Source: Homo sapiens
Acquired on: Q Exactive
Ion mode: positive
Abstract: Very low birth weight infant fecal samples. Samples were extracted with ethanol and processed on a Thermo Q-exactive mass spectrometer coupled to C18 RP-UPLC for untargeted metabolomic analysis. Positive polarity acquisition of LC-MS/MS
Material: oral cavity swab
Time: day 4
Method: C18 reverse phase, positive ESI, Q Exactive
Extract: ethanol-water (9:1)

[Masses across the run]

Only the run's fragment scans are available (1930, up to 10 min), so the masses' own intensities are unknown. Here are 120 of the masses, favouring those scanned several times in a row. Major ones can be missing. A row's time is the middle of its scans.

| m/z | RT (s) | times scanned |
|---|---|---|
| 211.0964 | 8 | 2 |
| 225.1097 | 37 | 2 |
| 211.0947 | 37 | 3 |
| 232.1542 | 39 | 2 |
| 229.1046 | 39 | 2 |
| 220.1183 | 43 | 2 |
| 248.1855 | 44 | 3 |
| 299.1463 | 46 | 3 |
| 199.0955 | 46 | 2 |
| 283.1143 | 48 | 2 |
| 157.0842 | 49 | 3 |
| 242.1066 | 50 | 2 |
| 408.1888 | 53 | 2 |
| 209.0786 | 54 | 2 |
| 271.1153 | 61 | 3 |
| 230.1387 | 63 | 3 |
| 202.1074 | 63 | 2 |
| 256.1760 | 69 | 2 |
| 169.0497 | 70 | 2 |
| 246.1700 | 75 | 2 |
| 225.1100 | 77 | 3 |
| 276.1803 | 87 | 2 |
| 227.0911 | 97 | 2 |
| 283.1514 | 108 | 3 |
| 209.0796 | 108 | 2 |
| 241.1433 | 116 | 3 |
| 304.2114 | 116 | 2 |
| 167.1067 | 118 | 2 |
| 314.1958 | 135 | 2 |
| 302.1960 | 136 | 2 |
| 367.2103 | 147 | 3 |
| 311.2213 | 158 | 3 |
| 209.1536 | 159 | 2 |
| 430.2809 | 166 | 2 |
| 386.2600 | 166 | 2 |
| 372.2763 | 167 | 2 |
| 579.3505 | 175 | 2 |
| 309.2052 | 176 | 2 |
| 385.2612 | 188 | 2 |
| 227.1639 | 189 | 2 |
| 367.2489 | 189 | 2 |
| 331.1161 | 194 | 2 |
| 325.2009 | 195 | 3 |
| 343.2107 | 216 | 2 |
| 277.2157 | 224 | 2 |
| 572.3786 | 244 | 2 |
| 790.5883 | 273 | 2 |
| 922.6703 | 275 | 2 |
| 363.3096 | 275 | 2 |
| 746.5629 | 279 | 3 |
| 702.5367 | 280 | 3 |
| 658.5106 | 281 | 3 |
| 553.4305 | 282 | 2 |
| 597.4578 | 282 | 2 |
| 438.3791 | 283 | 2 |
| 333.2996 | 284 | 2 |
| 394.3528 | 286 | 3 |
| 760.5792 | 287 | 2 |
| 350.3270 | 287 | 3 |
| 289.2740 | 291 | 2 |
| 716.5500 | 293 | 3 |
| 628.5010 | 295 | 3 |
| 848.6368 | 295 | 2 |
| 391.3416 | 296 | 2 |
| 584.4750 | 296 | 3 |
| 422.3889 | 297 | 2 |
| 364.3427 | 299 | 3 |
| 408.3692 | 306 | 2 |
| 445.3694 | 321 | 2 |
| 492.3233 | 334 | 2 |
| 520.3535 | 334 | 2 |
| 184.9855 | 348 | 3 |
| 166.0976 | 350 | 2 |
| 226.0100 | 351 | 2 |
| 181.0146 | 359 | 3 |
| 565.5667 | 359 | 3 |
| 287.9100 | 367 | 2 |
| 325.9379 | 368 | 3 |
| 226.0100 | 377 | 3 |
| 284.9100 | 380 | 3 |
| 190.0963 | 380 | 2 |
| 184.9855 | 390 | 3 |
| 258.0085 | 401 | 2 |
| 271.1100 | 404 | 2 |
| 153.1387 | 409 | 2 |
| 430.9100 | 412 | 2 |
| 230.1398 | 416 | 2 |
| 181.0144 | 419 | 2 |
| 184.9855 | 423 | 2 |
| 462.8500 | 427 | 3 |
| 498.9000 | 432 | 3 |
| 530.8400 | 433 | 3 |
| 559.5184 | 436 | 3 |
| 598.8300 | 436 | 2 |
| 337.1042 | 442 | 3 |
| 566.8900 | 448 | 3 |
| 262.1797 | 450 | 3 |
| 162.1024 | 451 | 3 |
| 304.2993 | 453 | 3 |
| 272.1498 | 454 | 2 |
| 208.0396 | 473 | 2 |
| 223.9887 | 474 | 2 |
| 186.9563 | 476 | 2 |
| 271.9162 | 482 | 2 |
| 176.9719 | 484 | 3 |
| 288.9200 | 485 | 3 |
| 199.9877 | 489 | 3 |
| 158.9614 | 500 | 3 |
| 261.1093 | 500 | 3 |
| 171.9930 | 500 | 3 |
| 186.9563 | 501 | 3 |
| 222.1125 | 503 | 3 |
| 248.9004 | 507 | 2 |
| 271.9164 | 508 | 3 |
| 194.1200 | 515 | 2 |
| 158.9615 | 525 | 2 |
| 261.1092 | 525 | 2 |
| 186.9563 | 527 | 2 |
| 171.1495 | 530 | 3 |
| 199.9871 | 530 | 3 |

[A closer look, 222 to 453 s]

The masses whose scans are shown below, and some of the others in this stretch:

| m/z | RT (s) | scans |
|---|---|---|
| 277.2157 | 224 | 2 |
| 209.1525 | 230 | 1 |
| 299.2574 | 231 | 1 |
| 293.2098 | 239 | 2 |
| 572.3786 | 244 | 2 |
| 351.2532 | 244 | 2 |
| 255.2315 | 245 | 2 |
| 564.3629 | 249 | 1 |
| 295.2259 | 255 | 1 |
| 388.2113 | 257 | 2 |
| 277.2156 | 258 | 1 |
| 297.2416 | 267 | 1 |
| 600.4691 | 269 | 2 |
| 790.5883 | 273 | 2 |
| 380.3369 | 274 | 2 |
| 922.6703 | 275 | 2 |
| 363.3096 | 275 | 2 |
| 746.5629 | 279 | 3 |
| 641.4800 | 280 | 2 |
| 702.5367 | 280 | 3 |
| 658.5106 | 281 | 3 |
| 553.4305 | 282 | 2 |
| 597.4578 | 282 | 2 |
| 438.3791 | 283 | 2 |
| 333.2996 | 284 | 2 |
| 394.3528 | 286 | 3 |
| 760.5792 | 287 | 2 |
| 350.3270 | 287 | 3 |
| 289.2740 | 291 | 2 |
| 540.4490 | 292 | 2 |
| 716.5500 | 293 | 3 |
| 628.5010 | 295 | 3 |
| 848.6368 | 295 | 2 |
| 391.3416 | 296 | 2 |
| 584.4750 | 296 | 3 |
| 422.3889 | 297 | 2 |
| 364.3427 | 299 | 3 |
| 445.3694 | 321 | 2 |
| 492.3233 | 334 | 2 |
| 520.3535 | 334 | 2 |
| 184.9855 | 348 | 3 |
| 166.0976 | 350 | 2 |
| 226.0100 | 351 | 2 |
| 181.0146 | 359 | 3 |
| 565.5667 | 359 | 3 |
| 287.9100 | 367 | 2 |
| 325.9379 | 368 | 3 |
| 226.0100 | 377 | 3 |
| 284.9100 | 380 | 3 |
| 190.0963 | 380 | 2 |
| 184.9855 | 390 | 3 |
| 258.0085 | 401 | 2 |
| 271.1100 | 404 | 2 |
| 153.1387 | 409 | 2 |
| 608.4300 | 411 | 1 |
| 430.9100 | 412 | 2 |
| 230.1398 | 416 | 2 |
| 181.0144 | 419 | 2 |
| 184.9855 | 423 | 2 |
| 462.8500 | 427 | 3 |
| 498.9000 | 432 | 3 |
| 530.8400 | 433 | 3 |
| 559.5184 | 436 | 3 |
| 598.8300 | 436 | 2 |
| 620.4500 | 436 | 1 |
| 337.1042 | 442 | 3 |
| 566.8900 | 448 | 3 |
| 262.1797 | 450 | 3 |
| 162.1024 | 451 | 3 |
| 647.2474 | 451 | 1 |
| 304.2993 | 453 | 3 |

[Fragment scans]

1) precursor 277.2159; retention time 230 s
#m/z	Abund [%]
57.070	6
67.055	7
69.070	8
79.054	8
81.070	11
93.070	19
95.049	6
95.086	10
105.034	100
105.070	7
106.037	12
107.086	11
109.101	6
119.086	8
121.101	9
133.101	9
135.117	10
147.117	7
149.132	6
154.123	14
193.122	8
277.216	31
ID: Ion formula C18H29O2+; adduct and structure open. Class: Fatty Acyls.
Fragment ions:
m/z 277.216 C18H29O2+ precursor
m/z 193.122 C12H17O2+
m/z 149.132 C11H17+
m/z 147.117 C11H15+
m/z 135.117 C10H15+
m/z 133.101 C10H13+
m/z 121.101 C9H13+
m/z 119.086 C9H11+
m/z 109.101 C8H13+
m/z 107.086 C8H11+
m/z 105.070 C8H9+
m/z 105.034 C7H5O+
m/z 95.086 C7H11+
m/z 95.049 C6H7O+
m/z 93.070 C7H9+
m/z 81.070 C6H9+
m/z 79.054 C6H7+
m/z 69.070 C5H9+
m/z 67.055 C5H7+
m/z 57.070 C4H9+

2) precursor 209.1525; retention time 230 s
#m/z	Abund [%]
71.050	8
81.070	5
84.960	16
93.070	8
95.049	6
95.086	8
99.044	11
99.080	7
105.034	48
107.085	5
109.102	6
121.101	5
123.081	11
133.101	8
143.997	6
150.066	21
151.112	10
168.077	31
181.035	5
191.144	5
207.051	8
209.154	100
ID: C13H21O2+; most likely C13H20O2 as [M+H]+. No structure assigned.
Fragment ions:
m/z 209.154 C13H21O2+ precursor
m/z 191.144 C13H19O+
m/z 151.112 C10H15O+
m/z 133.101 C10H13+
m/z 123.081 C8H11O+
m/z 121.101 C9H13+
m/z 109.102 C8H13+
m/z 107.085 C8H11+
m/z 105.034 C7H5O+
m/z 99.080 C6H11O+
m/z 99.044 C5H7O2+
m/z 95.086 C7H11+
m/z 95.049 C6H7O+
m/z 93.070 C7H9+
m/z 81.070 C6H9+
m/z 71.050 C4H7O+
Chance of each structure for C13H20O2 [M+H]+:
CC(=O)C=CC12OC1(C)CCCC2(C)C 0.08
hydroxy-beta-ionone, CC(=O)C=CC1=C(C)CC(O)CC1(C)C 0.07
none of these 0.85

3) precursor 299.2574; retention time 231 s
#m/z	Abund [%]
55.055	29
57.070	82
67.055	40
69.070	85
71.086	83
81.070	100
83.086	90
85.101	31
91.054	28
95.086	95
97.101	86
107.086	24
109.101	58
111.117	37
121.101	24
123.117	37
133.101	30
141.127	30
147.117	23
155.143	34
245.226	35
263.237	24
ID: C18H35O3+; most likely C18H34O3 as [M+H]+. No structure assigned. Class: Fatty Acyls.
Fragment ions:
m/z 263.237 C18H31O+
m/z 245.226 C18H29+
m/z 155.143 C10H19O+
m/z 147.117 C11H15+
m/z 141.127 C9H17O+
m/z 133.101 C10H13+
m/z 123.117 C9H15+
m/z 121.101 C9H13+
m/z 111.117 C8H15+
m/z 109.101 C8H13+
m/z 107.086 C8H11+
m/z 97.101 C7H13+
m/z 95.086 C7H11+
m/z 91.054 C7H7+
m/z 85.101 C6H13+
m/z 83.086 C6H11+
m/z 81.070 C6H9+
m/z 71.086 C5H11+
m/z 69.070 C5H9+
m/z 67.055 C5H7+
m/z 57.070 C4H9+
m/z 55.055 C4H7+
Chance of each structure for C18H34O3 [M+H]+:
9-Oxooctadecanoic acid, CCCCCCCCCC(=O)CCCCCCCC(=O)O 0.46
10-Oxooctadecanoic acid, CCCCCCCCC(=O)CCCCCCCCC(=O)O 0.05
FA 18:1+1O, CCCCCCCCC1OC1CCCCCCCC(=O)O 0.04
none of these 0.45

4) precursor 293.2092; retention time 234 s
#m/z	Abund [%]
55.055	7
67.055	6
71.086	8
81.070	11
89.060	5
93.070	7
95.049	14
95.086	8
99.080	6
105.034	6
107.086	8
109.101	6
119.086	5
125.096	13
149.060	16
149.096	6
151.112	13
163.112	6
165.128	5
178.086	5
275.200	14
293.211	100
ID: Ion formula C18H29O3+; adduct and structure open.
Fragment ions:
m/z 293.211 C18H29O3+ precursor
m/z 275.200 C18H27O2+
m/z 165.128 C11H17O+
m/z 163.112 C11H15O+
m/z 151.112 C10H15O+
m/z 149.096 C10H13O+
m/z 149.060 C9H9O2+
m/z 125.096 C8H13O+
m/z 119.086 C9H11+
m/z 109.101 C8H13+
m/z 107.086 C8H11+
m/z 105.034 C7H5O+
m/z 99.080 C6H11O+
m/z 95.086 C7H11+
m/z 95.049 C6H7O+
m/z 93.070 C7H9+
m/z 81.070 C6H9+
m/z 71.086 C5H11+
m/z 67.055 C5H7+
m/z 55.055 C4H7+

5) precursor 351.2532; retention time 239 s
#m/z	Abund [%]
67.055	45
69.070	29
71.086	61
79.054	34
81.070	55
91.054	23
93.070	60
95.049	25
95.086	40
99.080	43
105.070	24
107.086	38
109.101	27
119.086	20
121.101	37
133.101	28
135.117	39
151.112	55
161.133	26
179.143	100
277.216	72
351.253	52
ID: Ion formula C21H35O4+; adduct and structure open.
Fragment ions:
m/z 351.253 C21H35O4+ precursor
m/z 277.216 C18H29O2+
m/z 179.143 C12H19O+
m/z 161.133 C12H17+
m/z 151.112 C10H15O+
m/z 135.117 C10H15+
m/z 133.101 C10H13+
m/z 121.101 C9H13+
m/z 119.086 C9H11+
m/z 109.101 C8H13+
m/z 107.086 C8H11+
m/z 105.070 C8H9+
m/z 99.080 C6H11O+
m/z 95.086 C7H11+
m/z 95.049 C6H7O+
m/z 93.070 C7H9+
m/z 91.054 C7H7+
m/z 81.070 C6H9+
m/z 79.054 C6H7+
m/z 71.086 C5H11+
m/z 69.070 C5H9+
m/z 67.055 C5H7+

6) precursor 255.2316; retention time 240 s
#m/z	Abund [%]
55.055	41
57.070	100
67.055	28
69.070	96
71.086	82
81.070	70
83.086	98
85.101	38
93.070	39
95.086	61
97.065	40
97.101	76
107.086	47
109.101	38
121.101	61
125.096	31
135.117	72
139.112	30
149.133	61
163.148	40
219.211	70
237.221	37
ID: Ion formula C16H31O2+; adduct and structure open. Class: Fatty Acyls.
Fragment ions:
m/z 237.221 C16H29O+
m/z 219.211 C16H27+
m/z 139.112 C9H15O+
m/z 135.117 C10H15+
m/z 125.096 C8H13O+
m/z 121.101 C9H13+
m/z 109.101 C8H13+
m/z 107.086 C8H11+
m/z 97.101 C7H13+
m/z 97.065 C6H9O+
m/z 95.086 C7H11+
m/z 93.070 C7H9+
m/z 85.101 C6H13+
m/z 83.086 C6H11+
m/z 81.070 C6H9+
m/z 71.086 C5H11+
m/z 69.070 C5H9+
m/z 67.055 C5H7+
m/z 57.070 C4H9+
m/z 55.055 C4H7+

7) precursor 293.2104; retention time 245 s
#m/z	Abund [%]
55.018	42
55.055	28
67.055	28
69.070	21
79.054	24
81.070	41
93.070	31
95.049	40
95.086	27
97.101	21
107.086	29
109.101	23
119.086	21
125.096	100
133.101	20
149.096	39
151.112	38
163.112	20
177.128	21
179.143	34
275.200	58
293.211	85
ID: Ion formula C18H29O3+; adduct and structure open. Class: Fatty Acyls.
Fragment ions:
m/z 293.211 C18H29O3+ precursor
m/z 275.200 C18H27O2+
m/z 179.143 C12H19O+
m/z 177.128 C12H17O+
m/z 163.112 C11H15O+
m/z 151.112 C10H15O+
m/z 149.096 C10H13O+
m/z 133.101 C10H13+
m/z 125.096 C8H13O+
m/z 119.086 C9H11+
m/z 109.101 C8H13+
m/z 107.086 C8H11+
m/z 97.101 C7H13+
m/z 95.086 C7H11+
m/z 95.049 C6H7O+
m/z 93.070 C7H9+
m/z 81.070 C6H9+
m/z 79.054 C6H7+
m/z 69.070 C5H9+
m/z 67.055 C5H7+
m/z 55.055 C4H7+
m/z 55.018 C3H3O+

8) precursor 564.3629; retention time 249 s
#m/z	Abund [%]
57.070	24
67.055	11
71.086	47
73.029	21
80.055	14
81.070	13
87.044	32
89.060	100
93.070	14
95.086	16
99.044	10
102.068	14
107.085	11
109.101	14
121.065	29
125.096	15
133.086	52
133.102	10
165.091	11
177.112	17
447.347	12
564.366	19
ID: By mass alone: 133.102 C10H13+, 125.096 C8H13O+, 109.101 C8H13+, 107.085 C8H11+, 95.086 C7H11+, 93.070 C7H9+, 89.060 C4H9O2+, 87.044 C4H7O2+, 81.070 C6H9+, 73.029 C3H5O2+, 71.086 C5H11+, 67.055 C5H7+, 57.070 C4H9+. Possible markers: 89.060 (polyethylene glycol unit).

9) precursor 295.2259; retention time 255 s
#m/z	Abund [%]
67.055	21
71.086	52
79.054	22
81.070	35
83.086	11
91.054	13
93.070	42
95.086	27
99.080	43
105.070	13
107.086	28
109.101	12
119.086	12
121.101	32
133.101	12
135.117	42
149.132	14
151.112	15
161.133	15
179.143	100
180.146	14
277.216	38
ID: A weak lead: FA 18:3;O, C18H30O3, [M+H]+.
Fragment ions:
m/z 277.216 C18H29O2+
m/z 179.143 C12H19O+
m/z 161.133 C12H17+
m/z 151.112 C10H15O+
m/z 149.132 C11H17+
m/z 135.117 C10H15+
m/z 133.101 C10H13+
m/z 121.101 C9H13+
m/z 119.086 C9H11+
m/z 109.101 C8H13+
m/z 107.086 C8H11+
m/z 105.070 C8H9+
m/z 99.080 C6H11O+
m/z 95.086 C7H11+
m/z 93.070 C7H9+
m/z 91.054 C7H7+
m/z 83.086 C6H11+
m/z 81.070 C6H9+
m/z 79.054 C6H7+
m/z 71.086 C5H11+
m/z 67.055 C5H7+

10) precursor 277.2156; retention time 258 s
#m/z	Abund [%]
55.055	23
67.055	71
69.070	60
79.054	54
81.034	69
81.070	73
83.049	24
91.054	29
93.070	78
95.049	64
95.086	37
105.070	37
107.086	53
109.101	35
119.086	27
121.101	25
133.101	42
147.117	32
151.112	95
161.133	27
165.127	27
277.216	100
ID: Appears at about the same time as scan 9, and the two masses fit one molecule, C18H30O3, as [M+H]+ there and [M+H-H2O]+ here. That would make the ion C18H29O2+.
Fragment ions:
m/z 277.216 C18H29O2+ precursor
m/z 165.127 C11H17O+
m/z 161.133 C12H17+
m/z 151.112 C10H15O+
m/z 147.117 C11H15+
m/z 133.101 C10H13+
m/z 121.101 C9H13+
m/z 119.086 C9H11+
m/z 109.101 C8H13+
m/z 107.086 C8H11+
m/z 105.070 C8H9+
m/z 95.086 C7H11+
m/z 95.049 C6H7O+
m/z 93.070 C7H9+
m/z 91.054 C7H7+
m/z 83.049 C5H7O+
m/z 81.070 C6H9+
m/z 81.034 C5H5O+
m/z 79.054 C6H7+
m/z 69.070 C5H9+
m/z 67.055 C5H7+
m/z 55.055 C4H7+

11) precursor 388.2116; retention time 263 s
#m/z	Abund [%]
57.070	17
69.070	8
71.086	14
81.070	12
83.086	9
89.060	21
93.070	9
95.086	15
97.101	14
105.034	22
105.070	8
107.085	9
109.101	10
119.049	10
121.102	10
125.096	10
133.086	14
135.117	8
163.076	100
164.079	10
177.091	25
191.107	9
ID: C22H30NO5+; most likely C22H26O5 as [M+NH4]+. No structure assigned.
Fragment ions:
m/z 191.107 C12H15O2+
m/z 177.091 C11H13O2+
m/z 163.076 C10H11O2+
m/z 135.117 C10H15+
m/z 125.096 C8H13O+
m/z 121.102 C9H13+
m/z 119.049 C8H7O+
m/z 109.101 C8H13+
m/z 107.085 C8H11+
m/z 105.070 C8H9+
m/z 105.034 C7H5O+
m/z 97.101 C7H13+
m/z 95.086 C7H11+
m/z 93.070 C7H9+
m/z 83.086 C6H11+
m/z 81.070 C6H9+
m/z 71.086 C5H11+
m/z 69.070 C5H9+
m/z 57.070 C4H9+

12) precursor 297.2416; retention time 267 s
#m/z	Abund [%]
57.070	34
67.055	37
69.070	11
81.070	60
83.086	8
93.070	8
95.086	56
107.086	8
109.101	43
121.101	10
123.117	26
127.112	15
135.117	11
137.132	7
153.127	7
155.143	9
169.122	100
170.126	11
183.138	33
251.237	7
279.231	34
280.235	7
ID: Ion formula C18H33O3+; adduct and structure open.
Fragment ions:
m/z 279.231 C18H31O2+
m/z 251.237 C17H31O+
m/z 183.138 C11H19O2+
m/z 169.122 C10H17O2+
m/z 155.143 C10H19O+
m/z 153.127 C10H17O+
m/z 137.132 C10H17+
m/z 135.117 C10H15+
m/z 127.112 C8H15O+
m/z 123.117 C9H15+
m/z 121.101 C9H13+
m/z 109.101 C8H13+
m/z 107.086 C8H11+
m/z 95.086 C7H11+
m/z 93.070 C7H9+
m/z 83.086 C6H11+
m/z 81.070 C6H9+
m/z 69.070 C5H9+
m/z 67.055 C5H7+
m/z 57.070 C4H9+

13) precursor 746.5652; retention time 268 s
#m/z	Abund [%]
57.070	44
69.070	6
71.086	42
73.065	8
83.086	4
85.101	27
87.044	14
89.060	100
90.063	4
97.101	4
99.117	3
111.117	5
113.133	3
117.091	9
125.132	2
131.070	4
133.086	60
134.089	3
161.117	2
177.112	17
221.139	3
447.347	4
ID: C37H80NO13+; most likely C37H76O13 as [M+NH4]+. No structure assigned. Class: Organooxygen compounds.
Fragment ions:
m/z 177.112 C8H17O4+
m/z 133.086 C6H13O3+
m/z 117.091 C6H13O2+
m/z 111.117 C8H15+
m/z 97.101 C7H13+
m/z 89.060 C4H9O2+
m/z 87.044 C4H7O2+
m/z 85.101 C6H13+
m/z 73.065 C4H9O+
m/z 71.086 C5H11+
m/z 69.070 C5H9+
m/z 57.070 C4H9+

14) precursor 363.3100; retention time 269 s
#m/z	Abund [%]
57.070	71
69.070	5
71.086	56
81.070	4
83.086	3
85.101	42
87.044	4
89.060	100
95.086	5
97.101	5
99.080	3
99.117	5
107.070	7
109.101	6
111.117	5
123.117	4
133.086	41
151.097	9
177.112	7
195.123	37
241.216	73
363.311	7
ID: C20H42O5, [M+H]+: 3,6,9,12-Tetraoxatetracosan-1-ol or an isomer (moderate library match). CCCCCCCCCCCCOCCOCCOCCOCCO Chain, branch and double-bond positions are not determined.
Fragment ions:
m/z 363.311 C20H43O5+ precursor
m/z 195.123 C8H19O5+
m/z 151.097 C6H15O4+
m/z 111.117 C8H15+
m/z 107.070 C4H11O3+
m/z 99.117 C7H15+
m/z 97.101 C7H13+
m/z 87.044 C4H7O2+
m/z 85.101 C6H13+
m/z 83.086 C6H11+
m/z 71.086 C5H11+
m/z 69.070 C5H9+
m/z 57.070 C4H9+

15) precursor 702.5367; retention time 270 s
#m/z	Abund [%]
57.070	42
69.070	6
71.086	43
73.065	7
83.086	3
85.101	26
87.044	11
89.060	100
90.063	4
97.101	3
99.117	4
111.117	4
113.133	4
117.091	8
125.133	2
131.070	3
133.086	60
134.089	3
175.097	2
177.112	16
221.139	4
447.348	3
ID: C35H76NO12+; most likely C35H72O12 as [M+NH4]+. No structure assigned. Class: Organooxygen compounds.
Fragment ions:
m/z 177.112 C8H17O4+
m/z 133.086 C6H13O3+
m/z 117.091 C6H13O2+
m/z 89.060 C4H9O2+
m/z 87.044 C4H7O2+
m/z 85.101 C6H13+
m/z 73.065 C4H9O+
m/z 71.086 C5H11+
m/z 69.070 C5H9+
m/z 57.070 C4H9+

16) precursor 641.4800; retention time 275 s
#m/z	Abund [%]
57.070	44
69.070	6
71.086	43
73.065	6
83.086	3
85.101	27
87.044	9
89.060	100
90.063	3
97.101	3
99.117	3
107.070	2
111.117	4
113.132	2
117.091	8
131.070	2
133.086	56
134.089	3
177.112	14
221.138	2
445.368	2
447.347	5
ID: C33H69O11+; most likely C33H68O11 as [M+H]+. No structure assigned. Class: Organooxygen compounds.
Fragment ions:
m/z 177.112 C8H17O4+
m/z 133.086 C6H13O3+
m/z 117.091 C6H13O2+
m/z 111.117 C8H15+
m/z 89.060 C4H9O2+
m/z 87.044 C4H7O2+
m/z 85.101 C6H13+
m/z 73.065 C4H9O+
m/z 71.086 C5H11+
m/z 69.070 C5H9+
m/z 57.070 C4H9+

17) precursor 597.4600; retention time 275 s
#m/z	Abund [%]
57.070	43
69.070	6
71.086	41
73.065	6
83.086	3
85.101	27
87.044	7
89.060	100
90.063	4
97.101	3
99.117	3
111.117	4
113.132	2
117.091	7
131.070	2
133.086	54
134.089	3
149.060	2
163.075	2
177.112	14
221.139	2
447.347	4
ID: C31H65O10+; most likely C31H64O10 as [M+H]+. No structure assigned. Class: Organooxygen compounds.
Fragment ions:
m/z 177.112 C8H17O4+
m/z 133.086 C6H13O3+
m/z 117.091 C6H13O2+
m/z 111.117 C8H15+
m/z 89.060 C4H9O2+
m/z 87.044 C4H7O2+
m/z 85.101 C6H13+
m/z 73.065 C4H9O+
m/z 71.086 C5H11+
m/z 69.070 C5H9+
m/z 57.070 C4H9+
Chance of each structure for C31H64O10 [M+H]+:
CCCCCCCCCCCCCOCCOCCOCCOCCOCCOCCOCCOCCOCCO 0.29
CC(C)CCCCCCCCCCOCCOCCOCCOCCOCCOCCOCCOCCOCCO 0.06
CCCCCCCCCCC(C)COCCOCCOCCOCCOCCOCCOCCOCCOCCO 0.03
none of these 0.62

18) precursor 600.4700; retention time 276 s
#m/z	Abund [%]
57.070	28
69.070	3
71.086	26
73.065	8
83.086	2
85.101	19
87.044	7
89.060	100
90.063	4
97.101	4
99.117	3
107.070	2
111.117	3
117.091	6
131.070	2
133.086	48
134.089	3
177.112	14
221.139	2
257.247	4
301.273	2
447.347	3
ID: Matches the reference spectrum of Polidocanol. Formula C30H62O10, ion [M+NH4]+, structure CCCCCCCCCCCCOCCOCCOCCOCCOCCOCCOCCOCCOCCO. Branching and double-bond position are not determined by this spectrum. Belongs to Organic oxygen compounds / Organooxygen compounds.
Fragment ions:
m/z 301.273 C18H37O3+
m/z 257.247 C16H33O2+
m/z 221.139 C10H21O5+
m/z 177.112 C8H17O4+
m/z 133.086 C6H13O3+
m/z 131.070 C6H11O3+
m/z 117.091 C6H13O2+
m/z 111.117 C8H15+
m/z 107.070 C4H11O3+
m/z 99.117 C7H15+
m/z 97.101 C7H13+
m/z 89.060 C4H9O2+
m/z 87.044 C4H7O2+
m/z 85.101 C6H13+
m/z 83.086 C6H11+
m/z 73.065 C4H9O+
m/z 71.086 C5H11+
m/z 69.070 C5H9+
m/z 57.070 C4H9+

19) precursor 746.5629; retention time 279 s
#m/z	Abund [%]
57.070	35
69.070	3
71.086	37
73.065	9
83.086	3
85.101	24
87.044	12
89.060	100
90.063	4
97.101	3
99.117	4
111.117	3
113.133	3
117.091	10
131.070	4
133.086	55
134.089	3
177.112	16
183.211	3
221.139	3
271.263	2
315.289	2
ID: C37H80NO13+; most likely C37H76O13 as [M+NH4]+. No structure assigned. Class: Organooxygen compounds.
Fragment ions:
m/z 177.112 C8H17O4+
m/z 133.086 C6H13O3+
m/z 117.091 C6H13O2+
m/z 99.117 C7H15+
m/z 89.060 C4H9O2+
m/z 87.044 C4H7O2+
m/z 85.101 C6H13+
m/z 73.065 C4H9O+
m/z 71.086 C5H11+
m/z 57.070 C4H9+

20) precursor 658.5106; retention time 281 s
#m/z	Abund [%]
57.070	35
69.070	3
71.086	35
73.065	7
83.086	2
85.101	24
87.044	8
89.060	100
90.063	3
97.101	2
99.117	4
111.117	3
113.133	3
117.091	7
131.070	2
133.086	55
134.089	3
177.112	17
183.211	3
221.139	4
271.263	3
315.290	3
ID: Appears at about the same time as scan 16, and together they fit one molecule, C33H68O11, as [M+H]+ there and [M+NH4]+ here. [M+NH4]+ of C33H68O11; a weak lead is C13-Alcohol-10-ethoxylate, CCCCCCCCCCCCCOCCOCCOCCOCCOCCOCCOCCOCCOCCOCCO or something close to it. Class: Organooxygen compounds.
Fragment ions:
m/z 177.112 C8H17O4+
m/z 133.086 C6H13O3+
m/z 117.091 C6H13O2+
m/z 89.060 C4H9O2+
m/z 87.044 C4H7O2+
m/z 85.101 C6H13+
m/z 73.065 C4H9O+
m/z 71.086 C5H11+
m/z 57.070 C4H9+
Chance of each structure for C33H68O11 [M+NH4]+:
C13-Alcohol-10-ethoxylate, CCCCCCCCCCCCCOCCOCCOCCOCCOCCOCCOCCOCCOCCOCCO 0.38
CC(C)CCCCCCCCCCOCCOCCOCCOCCOCCOCCOCCOCCOCCOCCO 0.04
none of these 0.58

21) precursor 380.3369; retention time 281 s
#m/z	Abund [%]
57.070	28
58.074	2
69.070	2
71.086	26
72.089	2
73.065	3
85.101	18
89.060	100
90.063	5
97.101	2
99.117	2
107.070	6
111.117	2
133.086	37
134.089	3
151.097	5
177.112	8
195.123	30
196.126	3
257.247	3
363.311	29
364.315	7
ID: This mass peaks at the same time as that of scan 14, and together they fit one molecule, C20H42O5, as [M+H]+ there and [M+NH4]+ here. Likely 3,6,9,12-Tetraoxatetracosan-1-ol, CCCCCCCCCCCCOCCOCCOCCOCCO or a close isomer (C20H42O5, [M+NH4]+). Class: Organooxygen compounds.
Fragment ions:
m/z 363.311 C20H43O5+
m/z 195.123 C8H19O5+
m/z 151.097 C6H15O4+
m/z 107.070 C4H11O3+
m/z 85.101 C6H13+
m/z 71.086 C5H11+
m/z 57.070 C4H9+

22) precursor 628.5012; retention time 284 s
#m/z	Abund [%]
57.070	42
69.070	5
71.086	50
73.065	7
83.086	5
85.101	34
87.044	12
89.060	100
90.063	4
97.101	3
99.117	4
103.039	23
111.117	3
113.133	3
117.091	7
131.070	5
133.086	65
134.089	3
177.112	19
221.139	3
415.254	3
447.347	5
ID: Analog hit: Polidocanol | CCCCCCCCCCCCOCCOCCOCCOCCOCCOCCOCCOCCOCCO | [M+NH4]+ | delta +28.0313 | +C2H4. Formula C32H66O10, [M+NH4]+. Reads as C2H4 more (chain two carbons longer, or two methyls). The formula is firmer than the structure.
Fragment ions:
m/z 415.254 C18H39O10+
m/z 221.139 C10H21O5+
m/z 177.112 C8H17O4+
m/z 133.086 C6H13O3+
m/z 131.070 C6H11O3+
m/z 117.091 C6H13O2+
m/z 113.133 C8H17+
m/z 111.117 C8H15+
m/z 99.117 C7H15+
m/z 97.101 C7H13+
m/z 89.060 C4H9O2+
m/z 87.044 C4H7O2+
m/z 85.101 C6H13+
m/z 83.086 C6H11+
m/z 73.065 C4H9O+
m/z 71.086 C5H11+
m/z 69.070 C5H9+
m/z 57.070 C4H9+

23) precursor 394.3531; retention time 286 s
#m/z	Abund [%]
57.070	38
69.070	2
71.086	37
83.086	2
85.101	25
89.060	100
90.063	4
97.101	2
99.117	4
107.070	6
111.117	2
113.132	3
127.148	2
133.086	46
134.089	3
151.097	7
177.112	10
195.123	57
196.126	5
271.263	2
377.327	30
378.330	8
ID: C21H48NO5+; most likely C21H44O5 as [M+NH4]+. No structure assigned. Class: Organooxygen compounds.
Fragment ions:
m/z 377.327 C21H45O5+
m/z 195.123 C8H19O5+
m/z 151.097 C6H15O4+
m/z 107.070 C4H11O3+
m/z 85.101 C6H13+
m/z 71.086 C5H11+
m/z 57.070 C4H9+

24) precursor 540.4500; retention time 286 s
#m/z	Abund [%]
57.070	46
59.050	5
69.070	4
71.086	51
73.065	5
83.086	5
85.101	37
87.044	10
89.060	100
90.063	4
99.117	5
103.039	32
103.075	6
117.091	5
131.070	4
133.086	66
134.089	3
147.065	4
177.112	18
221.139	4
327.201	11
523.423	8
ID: C28H62NO8+; most likely C28H58O8 as [M+NH4]+. No structure assigned. Class: Organooxygen compounds.
Fragment ions:
m/z 523.423 C28H59O8+
m/z 327.201 C14H31O8+
m/z 131.070 C6H11O3+
m/z 117.091 C6H13O2+
m/z 103.075 C5H11O2+
m/z 103.039 C4H7O3+
m/z 99.117 C7H15+
m/z 87.044 C4H7O2+
m/z 85.101 C6H13+
m/z 83.086 C6H11+
m/z 73.065 C4H9O+
m/z 71.086 C5H11+
m/z 69.070 C5H9+
m/z 59.050 C3H7O+
m/z 57.070 C4H9+
Chance of each structure for C28H58O8 [M+NH4]+:
CCCCCCCCCCCCCCOCCOCCOCCOCCOCCOCCOCCO 0.48
none of these 0.52

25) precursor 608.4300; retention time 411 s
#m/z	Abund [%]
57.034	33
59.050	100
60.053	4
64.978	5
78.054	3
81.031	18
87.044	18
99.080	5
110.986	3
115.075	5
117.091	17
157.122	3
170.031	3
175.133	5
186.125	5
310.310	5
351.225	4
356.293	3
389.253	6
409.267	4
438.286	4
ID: By mass alone: 87.044 C4H7O2+, 59.050 C3H7O+, 57.034 C3H5O+.

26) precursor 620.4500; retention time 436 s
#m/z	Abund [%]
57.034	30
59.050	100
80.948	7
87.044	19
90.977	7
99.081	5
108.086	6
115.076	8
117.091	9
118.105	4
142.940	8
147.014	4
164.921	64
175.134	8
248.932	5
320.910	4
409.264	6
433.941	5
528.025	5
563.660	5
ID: By mass alone: 87.044 C4H7O2+, 59.050 C3H7O+, 57.034 C3H5O+.

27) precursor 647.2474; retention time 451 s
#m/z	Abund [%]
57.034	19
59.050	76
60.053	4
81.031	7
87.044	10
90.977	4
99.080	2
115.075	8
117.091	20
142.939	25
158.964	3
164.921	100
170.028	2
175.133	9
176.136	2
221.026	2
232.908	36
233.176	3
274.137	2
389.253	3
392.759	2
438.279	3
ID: By mass alone: 87.044 C4H7O2+, 59.050 C3H7O+, 57.034 C3H5O+.

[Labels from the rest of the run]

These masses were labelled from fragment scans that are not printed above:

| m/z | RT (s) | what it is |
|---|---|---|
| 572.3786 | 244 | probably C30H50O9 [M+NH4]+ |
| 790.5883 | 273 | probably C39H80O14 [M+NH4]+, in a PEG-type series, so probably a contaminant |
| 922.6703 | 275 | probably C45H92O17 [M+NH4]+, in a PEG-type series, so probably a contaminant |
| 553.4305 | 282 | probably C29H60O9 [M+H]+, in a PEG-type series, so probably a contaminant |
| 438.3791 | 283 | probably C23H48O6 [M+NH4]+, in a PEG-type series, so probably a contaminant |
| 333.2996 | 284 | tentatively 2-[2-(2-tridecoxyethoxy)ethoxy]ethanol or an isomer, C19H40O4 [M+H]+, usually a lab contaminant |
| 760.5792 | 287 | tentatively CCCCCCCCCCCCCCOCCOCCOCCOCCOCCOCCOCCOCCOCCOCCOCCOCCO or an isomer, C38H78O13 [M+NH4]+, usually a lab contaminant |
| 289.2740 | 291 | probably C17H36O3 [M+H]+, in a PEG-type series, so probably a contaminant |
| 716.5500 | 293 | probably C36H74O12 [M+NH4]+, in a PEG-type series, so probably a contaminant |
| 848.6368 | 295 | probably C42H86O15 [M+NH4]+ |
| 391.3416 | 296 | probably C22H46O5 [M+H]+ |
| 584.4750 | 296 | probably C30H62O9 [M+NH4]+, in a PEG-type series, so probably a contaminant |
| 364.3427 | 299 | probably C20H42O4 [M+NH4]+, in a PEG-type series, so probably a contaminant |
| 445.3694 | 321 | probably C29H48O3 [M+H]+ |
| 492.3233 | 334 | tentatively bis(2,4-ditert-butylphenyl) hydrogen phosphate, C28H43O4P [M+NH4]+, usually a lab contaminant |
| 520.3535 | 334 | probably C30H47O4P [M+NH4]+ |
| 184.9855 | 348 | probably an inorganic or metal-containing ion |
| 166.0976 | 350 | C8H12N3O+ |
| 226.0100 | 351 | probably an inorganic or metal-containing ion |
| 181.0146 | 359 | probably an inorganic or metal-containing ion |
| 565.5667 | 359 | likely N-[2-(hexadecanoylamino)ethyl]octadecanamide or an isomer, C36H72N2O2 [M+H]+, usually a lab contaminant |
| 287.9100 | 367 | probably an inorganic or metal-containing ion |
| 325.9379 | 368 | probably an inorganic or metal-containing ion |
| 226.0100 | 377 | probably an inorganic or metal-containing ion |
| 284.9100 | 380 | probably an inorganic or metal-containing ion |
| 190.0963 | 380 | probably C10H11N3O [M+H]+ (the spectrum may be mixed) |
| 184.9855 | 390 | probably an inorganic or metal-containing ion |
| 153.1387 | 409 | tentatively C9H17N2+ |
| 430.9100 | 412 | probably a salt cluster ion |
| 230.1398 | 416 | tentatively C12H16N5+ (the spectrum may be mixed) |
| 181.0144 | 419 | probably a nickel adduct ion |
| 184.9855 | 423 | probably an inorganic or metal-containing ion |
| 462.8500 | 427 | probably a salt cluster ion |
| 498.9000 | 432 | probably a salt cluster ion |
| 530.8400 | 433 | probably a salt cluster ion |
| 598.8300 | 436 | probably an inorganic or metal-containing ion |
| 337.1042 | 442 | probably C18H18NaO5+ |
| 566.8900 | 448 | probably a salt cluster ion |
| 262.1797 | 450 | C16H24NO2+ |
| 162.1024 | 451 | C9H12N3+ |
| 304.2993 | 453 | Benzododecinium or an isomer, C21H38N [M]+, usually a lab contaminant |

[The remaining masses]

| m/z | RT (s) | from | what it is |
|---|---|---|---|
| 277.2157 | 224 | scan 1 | C18H29O2+ |
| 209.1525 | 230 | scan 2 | probably C13H20O2 [M+H]+ |
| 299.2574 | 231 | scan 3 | probably C18H34O3 [M+H]+ |
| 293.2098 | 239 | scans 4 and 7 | C18H29O3+ |
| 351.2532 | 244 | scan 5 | C21H35O4+ |
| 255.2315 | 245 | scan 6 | C16H31O2+ |
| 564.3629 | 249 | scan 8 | unknown |
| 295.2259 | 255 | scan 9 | tentatively FA 18:3;O, C18H30O3 [M+H]+ |
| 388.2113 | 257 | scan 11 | probably C22H26O5 [M+NH4]+ |
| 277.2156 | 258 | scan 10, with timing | probably [M+H-H2O]+ of the molecule that gives 295.2259 (tentatively FA 18:3;O) |
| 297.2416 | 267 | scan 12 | C18H33O3+ |
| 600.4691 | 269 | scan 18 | putatively Polidocanol or an isomer, C30H62O10 [M+NH4]+, usually a lab contaminant |
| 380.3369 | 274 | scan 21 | likely 3,6,9,12-Tetraoxatetracosan-1-ol or an isomer, C20H42O5 [M+NH4]+, usually a lab contaminant |
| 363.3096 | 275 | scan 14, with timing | probably [M+H]+ of the molecule that gives 380.3369 (likely 3,6,9,12-Tetraoxatetracosan-1-ol or an isomer), usually a lab contaminant |
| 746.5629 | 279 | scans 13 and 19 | probably C37H76O13 [M+NH4]+, in a PEG-type series, so probably a contaminant |
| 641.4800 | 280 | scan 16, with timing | probably [M+H]+ of the molecule that gives 658.5106 (tentatively C13-Alcohol-10-ethoxylate or an isomer), usually a lab contaminant |
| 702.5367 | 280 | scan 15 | probably C35H72O12 [M+NH4]+, in a PEG-type series, so probably a contaminant |
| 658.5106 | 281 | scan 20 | tentatively C13-Alcohol-10-ethoxylate or an isomer, C33H68O11 [M+NH4]+, usually a lab contaminant |
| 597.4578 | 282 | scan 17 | probably C31H64O10 [M+H]+, in a PEG-type series, so probably a contaminant |
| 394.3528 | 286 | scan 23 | probably C21H44O5 [M+NH4]+, in a PEG-type series, so probably a contaminant |
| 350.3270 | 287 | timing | probably [M+NH4]+ of the molecule that gives 333.2996 (tentatively 2-[2-(2-tridecoxyethoxy)ethoxy]ethanol or an isomer), usually a lab contaminant |
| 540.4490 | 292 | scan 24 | probably C28H58O8 [M+NH4]+, in a PEG-type series, so probably a contaminant |
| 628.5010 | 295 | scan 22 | probably C32H66O10 [M+NH4]+, in a PEG-type series, so probably a contaminant |
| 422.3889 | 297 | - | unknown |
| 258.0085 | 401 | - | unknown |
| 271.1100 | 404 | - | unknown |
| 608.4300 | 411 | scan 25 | unknown |
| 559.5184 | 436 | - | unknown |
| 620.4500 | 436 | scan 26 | unknown |
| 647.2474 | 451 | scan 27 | unknown |

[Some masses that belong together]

- At 255 s, 2 masses probably come from one molecule, tentatively FA 18:3;O (C18H30O3): 295.2259 [M+H]+ and 277.2156 [M+H-H2O]+.
- At 274 s, 2 masses probably come from one molecule, likely 3,6,9,12-Tetraoxatetracosan-1-ol or an isomer (C20H42O5), usually a lab contaminant: 380.3369 [M+NH4]+ and 363.3096 [M+H]+.
- At 281 s, 2 masses probably come from one molecule, tentatively C13-Alcohol-10-ethoxylate or an isomer (C33H68O11), usually a lab contaminant: 658.5106 [M+NH4]+ and 641.4800 [M+H]+.
- At 284 s, 2 masses probably come from one molecule, tentatively 2-[2-(2-tridecoxyethoxy)ethoxy]ethanol or an isomer (C19H40O4), usually a lab contaminant: 333.2996 [M+H]+ and 350.3270 [M+NH4]+.